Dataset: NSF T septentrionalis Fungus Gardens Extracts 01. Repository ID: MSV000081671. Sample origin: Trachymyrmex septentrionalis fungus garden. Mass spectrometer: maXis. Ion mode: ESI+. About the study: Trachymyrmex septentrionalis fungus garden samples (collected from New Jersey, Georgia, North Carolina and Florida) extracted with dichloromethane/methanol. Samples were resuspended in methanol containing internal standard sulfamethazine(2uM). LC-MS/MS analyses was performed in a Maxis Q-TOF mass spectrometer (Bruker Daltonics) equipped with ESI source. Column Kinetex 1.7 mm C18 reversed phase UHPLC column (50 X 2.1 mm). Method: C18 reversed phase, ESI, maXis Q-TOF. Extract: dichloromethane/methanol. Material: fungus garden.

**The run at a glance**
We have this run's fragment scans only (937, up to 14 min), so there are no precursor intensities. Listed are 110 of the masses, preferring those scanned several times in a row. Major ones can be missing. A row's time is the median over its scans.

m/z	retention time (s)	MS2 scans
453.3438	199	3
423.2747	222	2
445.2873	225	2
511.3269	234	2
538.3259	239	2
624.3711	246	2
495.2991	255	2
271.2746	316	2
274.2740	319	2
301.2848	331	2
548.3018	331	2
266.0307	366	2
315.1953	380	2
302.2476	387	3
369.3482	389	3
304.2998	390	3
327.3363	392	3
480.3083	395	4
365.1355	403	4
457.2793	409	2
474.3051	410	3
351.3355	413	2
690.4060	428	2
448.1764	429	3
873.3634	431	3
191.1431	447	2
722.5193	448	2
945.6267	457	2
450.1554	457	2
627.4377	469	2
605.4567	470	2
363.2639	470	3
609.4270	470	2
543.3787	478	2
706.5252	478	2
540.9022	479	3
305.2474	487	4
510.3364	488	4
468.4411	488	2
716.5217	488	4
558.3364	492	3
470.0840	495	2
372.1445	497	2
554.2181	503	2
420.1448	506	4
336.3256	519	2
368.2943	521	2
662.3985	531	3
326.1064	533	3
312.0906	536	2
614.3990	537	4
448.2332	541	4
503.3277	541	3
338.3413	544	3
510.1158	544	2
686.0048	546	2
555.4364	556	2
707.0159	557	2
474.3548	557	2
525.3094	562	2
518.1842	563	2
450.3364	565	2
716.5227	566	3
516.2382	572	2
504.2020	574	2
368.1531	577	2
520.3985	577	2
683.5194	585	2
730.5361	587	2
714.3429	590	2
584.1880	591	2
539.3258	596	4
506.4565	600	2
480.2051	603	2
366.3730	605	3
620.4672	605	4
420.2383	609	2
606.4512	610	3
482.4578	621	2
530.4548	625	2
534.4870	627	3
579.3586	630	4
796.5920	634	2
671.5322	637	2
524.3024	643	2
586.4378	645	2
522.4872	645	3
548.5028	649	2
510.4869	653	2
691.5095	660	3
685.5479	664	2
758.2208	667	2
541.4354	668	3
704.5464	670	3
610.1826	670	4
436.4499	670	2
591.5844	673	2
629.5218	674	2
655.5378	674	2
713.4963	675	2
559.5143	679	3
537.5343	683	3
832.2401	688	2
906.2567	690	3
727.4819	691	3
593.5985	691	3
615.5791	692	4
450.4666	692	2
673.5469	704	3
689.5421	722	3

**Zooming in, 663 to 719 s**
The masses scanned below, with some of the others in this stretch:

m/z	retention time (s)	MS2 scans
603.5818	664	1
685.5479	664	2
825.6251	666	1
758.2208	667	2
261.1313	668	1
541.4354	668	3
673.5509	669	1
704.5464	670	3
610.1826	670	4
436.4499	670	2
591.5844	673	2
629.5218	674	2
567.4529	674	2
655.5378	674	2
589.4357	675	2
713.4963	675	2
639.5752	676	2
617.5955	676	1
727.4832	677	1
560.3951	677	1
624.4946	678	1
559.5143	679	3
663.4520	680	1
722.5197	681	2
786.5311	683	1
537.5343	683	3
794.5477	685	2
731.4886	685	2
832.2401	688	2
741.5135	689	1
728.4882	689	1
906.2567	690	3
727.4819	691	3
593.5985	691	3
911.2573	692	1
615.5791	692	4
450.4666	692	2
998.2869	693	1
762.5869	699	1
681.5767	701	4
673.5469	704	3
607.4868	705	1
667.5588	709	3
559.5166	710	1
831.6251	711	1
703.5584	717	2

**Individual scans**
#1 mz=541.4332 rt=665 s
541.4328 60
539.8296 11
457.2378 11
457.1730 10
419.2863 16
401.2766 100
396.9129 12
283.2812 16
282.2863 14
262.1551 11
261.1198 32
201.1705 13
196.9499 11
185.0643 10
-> Best ion formula, uncertain: C30H63NaO4P+. This scan alone may not settle the call.

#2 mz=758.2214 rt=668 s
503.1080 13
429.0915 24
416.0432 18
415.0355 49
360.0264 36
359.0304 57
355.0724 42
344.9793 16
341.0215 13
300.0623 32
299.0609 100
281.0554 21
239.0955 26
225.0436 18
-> Reads as siloxane background ion. Estimated probability 0.95.

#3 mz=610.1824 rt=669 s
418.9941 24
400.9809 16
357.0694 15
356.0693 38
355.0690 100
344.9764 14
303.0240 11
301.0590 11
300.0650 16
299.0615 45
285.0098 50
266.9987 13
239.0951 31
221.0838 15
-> Reads as siloxane background ion. Estimated probability 0.95.

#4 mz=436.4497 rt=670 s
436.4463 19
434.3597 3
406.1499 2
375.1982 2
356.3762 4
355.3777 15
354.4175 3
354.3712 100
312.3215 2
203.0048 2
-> Ion formula C29H58NO+; adduct and structure open. This scan alone may not settle the call. Estimated probability 0.93.
Peaks: 436.4463 = C29H58NO+ (precursor); 354.3712 = C23H48NO+ (loss of C6H10)

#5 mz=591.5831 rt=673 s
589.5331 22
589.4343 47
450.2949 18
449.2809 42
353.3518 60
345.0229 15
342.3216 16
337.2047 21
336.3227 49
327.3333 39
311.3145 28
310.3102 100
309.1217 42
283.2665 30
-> Best ion formula, uncertain: C38H75N2O2+. Some main peaks are unassigned, so the spectrum may be mixed.

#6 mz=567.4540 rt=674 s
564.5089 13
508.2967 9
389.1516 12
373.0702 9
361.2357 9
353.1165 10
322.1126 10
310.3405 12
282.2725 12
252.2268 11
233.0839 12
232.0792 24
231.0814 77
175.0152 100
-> Best ion formula, uncertain: C36H64KO2+. Another ion of the same compound would help confirm this.

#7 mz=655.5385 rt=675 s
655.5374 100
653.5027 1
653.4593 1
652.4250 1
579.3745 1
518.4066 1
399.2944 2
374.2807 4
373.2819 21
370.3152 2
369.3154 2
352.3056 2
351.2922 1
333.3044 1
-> Best ion formula, uncertain: C41H71N2O4+. This scan alone may not settle the call.

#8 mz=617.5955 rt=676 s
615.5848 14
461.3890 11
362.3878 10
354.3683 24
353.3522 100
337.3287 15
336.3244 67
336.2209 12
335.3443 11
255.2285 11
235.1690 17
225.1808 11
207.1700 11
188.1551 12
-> C40H77N2O2+; most likely C40H76N2O2 as [M+H]+. No structure assigned. Estimated probability 0.74. Likely class: Fatty Acyls.
Ranked candidates for C40H76N2O2 [M+H]+: N-[4-[[(E)-octadec-9-enoyl]amino]butyl]octadec-9-enamide, CCCCCCCCC=CCCCCCCCC(=O)NCCCCNC(=O)CCCCCCCC=CCCCCCCCC (0.32); CCCCCCCCC=CCCCCCCCC(=O)NCC(C)CNC(=O)CCCCCCCC=CCCCCCCCC (0.05); none of these (0.63)
Peaks: 353.3522 = C22H45N2O+; 336.3244 = C22H42NO+; 235.1690 = C15H23O2+; 188.1551 = C14H20+•

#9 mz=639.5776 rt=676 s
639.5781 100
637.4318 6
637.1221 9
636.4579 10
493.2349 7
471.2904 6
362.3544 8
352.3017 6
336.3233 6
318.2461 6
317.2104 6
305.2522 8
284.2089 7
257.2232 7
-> Appears at about the same time as scan 8, and the two masses fit one molecule, C40H76N2O2, as [M+H]+ there and [M+Na]+ here. The ion is then C40H76N2NaO2+.

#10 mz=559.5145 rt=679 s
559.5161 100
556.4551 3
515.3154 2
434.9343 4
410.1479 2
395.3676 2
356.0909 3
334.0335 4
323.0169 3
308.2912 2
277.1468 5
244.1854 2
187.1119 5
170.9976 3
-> Best ion formula, uncertain: C34H68N2NaO2+. Another ion of the same compound would help confirm this.

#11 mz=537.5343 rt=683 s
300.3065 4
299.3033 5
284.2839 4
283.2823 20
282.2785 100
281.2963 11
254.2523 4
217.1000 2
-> Tentatively N-[2-(hexadecanoylamino)ethyl]hexadecanamide, CCCCCCCCCCCCCCCC(=O)NCCNC(=O)CCCCCCCCCCCCCCC or a related isomer (C34H68N2O2, [M+H]+). Estimated probability 0.53. Likely class: Fatty Acyls. This scan alone may not settle the call.
Peaks: 282.2785 = C18H36NO+

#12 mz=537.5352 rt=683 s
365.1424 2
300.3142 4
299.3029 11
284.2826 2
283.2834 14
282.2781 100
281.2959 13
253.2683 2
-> Tentatively N-[2-(hexadecanoylamino)ethyl]hexadecanamide, CCCCCCCCCCCCCCCC(=O)NCCNC(=O)CCCCCCCCCCCCCCC or a related isomer (C34H68N2O2, [M+H]+). Estimated probability 0.67. Likely class: Fatty Acyls.
Peaks: 282.2781 = C18H36NO+; 281.2959 = C18H37N2+

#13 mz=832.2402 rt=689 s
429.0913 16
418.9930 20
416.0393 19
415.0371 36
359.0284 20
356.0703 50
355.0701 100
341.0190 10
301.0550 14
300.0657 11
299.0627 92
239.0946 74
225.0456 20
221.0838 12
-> Reads as siloxane background ion. Estimated probability 0.95.

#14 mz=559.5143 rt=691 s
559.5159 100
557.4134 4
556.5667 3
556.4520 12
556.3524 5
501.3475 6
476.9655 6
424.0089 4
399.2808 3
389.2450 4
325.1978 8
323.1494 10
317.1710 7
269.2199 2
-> Appears at about the same time as scan 11, and the two masses fit one molecule, C34H68N2O2, as [M+H]+ there and [M+Na]+ here. So this ion is probably C34H68N2NaO2+.

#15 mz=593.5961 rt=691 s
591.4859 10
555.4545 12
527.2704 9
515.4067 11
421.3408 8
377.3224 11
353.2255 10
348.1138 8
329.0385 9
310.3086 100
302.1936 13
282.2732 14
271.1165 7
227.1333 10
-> Tentatively CCCCCCCCCCCCCCCCCC(=O)NCCNC(=O)CCCCCCCCCCCCCCCCC or a related isomer (C38H76N2O2, [M+H]+). Estimated probability 0.70.
Peaks: 310.3086 = C20H40NO+

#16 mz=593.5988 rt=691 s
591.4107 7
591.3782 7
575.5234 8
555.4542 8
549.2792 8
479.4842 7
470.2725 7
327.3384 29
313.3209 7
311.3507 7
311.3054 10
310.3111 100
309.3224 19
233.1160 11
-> Tentatively CCCCCCCCCCCCCCCCCC(=O)NCCNC(=O)CCCCCCCCCCCCCCCCC or a related isomer (C38H76N2O2, [M+H]+). Estimated probability 0.58.
Peaks: 479.4842 = C32H63O2+; 313.3209 = C19H41N2O+; 311.3054 = C19H39N2O+; 310.3111 = C20H40NO+

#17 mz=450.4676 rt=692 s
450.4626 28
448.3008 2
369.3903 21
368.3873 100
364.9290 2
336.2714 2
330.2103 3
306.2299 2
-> C30H60NO+; most likely C30H59NO as [M+H]+. No structure assigned. Estimated probability 0.71.
Peaks: 368.3873 = C24H50NO+ (loss of C6H10)

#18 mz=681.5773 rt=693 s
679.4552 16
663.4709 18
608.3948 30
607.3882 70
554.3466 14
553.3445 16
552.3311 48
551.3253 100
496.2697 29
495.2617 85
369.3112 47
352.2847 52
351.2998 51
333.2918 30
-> Best ion formula, uncertain: C40H77N2O6+. Some main peaks are unassigned, so the spectrum may be mixed.

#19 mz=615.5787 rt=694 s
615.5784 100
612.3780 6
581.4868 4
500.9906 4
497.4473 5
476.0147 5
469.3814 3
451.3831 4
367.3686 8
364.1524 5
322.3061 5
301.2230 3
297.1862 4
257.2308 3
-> Comes out with scan 15, and the two masses fit one molecule, C38H76N2O2, as [M+H]+ there and [M+Na]+ here. That would make the ion C38H76N2NaO2+.

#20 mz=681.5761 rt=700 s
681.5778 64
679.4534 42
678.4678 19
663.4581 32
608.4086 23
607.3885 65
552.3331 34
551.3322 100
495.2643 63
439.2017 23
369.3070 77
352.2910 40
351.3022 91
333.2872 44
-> Best ion formula, uncertain: C40H77N2O6+. This scan alone may not settle the call. Some main peaks are unassigned, so the spectrum may be mixed.

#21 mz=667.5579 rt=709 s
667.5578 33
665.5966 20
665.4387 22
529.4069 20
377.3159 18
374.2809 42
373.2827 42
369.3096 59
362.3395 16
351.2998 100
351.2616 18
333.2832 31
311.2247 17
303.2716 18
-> Best ion formula, uncertain: C39H75N2O6+. This scan alone may not settle the call.

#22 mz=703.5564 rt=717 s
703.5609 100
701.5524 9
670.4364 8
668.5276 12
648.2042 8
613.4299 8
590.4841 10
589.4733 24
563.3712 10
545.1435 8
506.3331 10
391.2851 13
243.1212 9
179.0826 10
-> Best ion formula, uncertain: C40H76N2NaO6+. Another ion of the same compound would help confirm this.

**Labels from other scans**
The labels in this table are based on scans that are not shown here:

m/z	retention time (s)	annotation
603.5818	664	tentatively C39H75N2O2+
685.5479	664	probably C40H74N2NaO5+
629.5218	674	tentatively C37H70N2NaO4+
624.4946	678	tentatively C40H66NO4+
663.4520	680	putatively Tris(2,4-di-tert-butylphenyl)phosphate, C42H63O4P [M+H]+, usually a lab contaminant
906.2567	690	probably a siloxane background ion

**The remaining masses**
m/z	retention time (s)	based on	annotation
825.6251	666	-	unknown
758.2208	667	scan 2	probably a siloxane background ion
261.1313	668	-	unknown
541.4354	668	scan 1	tentatively C30H63NaO4P+
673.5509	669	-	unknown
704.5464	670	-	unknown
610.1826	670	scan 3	probably a siloxane background ion
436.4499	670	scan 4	probably C29H58NO+
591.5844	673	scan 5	tentatively C38H75N2O2+ (the spectrum may be mixed)
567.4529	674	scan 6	tentatively C36H64KO2+
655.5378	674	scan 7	tentatively C41H71N2O4+
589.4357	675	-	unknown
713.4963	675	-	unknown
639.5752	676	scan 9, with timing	probably [M+Na]+ of the molecule that gives 617.5955 (C40H76N2O2)
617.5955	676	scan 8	probably C40H76N2O2 [M+H]+
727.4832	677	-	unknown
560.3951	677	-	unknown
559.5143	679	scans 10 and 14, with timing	probably [M+Na]+ of the molecule that gives 537.5343 (tentatively N-[2-(hexadecanoylamino)ethyl]hexadecanamide or an isomer), usually a lab contaminant
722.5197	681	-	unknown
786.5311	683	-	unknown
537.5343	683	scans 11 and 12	tentatively N-[2-(hexadecanoylamino)ethyl]hexadecanamide or an isomer, C34H68N2O2 [M+H]+, usually a lab contaminant
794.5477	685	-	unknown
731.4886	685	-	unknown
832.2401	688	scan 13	probably a siloxane background ion
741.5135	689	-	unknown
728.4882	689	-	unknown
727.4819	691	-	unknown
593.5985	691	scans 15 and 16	tentatively CCCCCCCCCCCCCCCCCC(=O)NCCNC(=O)CCCCCCCCCCCCCCCCC or an isomer, C38H76N2O2 [M+H]+, usually a lab contaminant
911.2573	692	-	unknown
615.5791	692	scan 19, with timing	probably [M+Na]+ of the molecule that gives 593.5985 (C38H76N2O2), usually a lab contaminant
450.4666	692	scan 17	probably C30H59NO [M+H]+
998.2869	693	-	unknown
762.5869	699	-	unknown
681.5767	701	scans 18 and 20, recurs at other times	tentatively C40H77N2O6+ (the spectrum may be mixed) (perhaps background, or a peak's tail)
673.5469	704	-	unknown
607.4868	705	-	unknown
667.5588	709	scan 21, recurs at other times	tentatively C39H75N2O6+ (perhaps background, or a peak's tail)
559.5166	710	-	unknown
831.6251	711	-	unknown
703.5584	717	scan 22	tentatively C40H76N2NaO6+

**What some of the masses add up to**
- At 676 s, 2 masses probably come from one molecule, C40H76N2O2: 617.5955 [M+H]+ and 639.5752 [M+Na]+.
- At 683 s, 2 masses probably come from one molecule, tentatively N-[2-(hexadecanoylamino)ethyl]hexadecanamide or an isomer (C34H68N2O2), usually a lab contaminant: 537.5343 [M+H]+ and 559.5143 [M+Na]+.
- At 691 s, 2 masses probably come from one molecule, tentatively CCCCCCCCCCCCCCCCCC(=O)NCCNC(=O)CCCCCCCCCCCCCCCCC or an isomer (C38H76N2O2), usually a lab contaminant: 593.5985 [M+H]+ and 615.5791 [M+Na]+.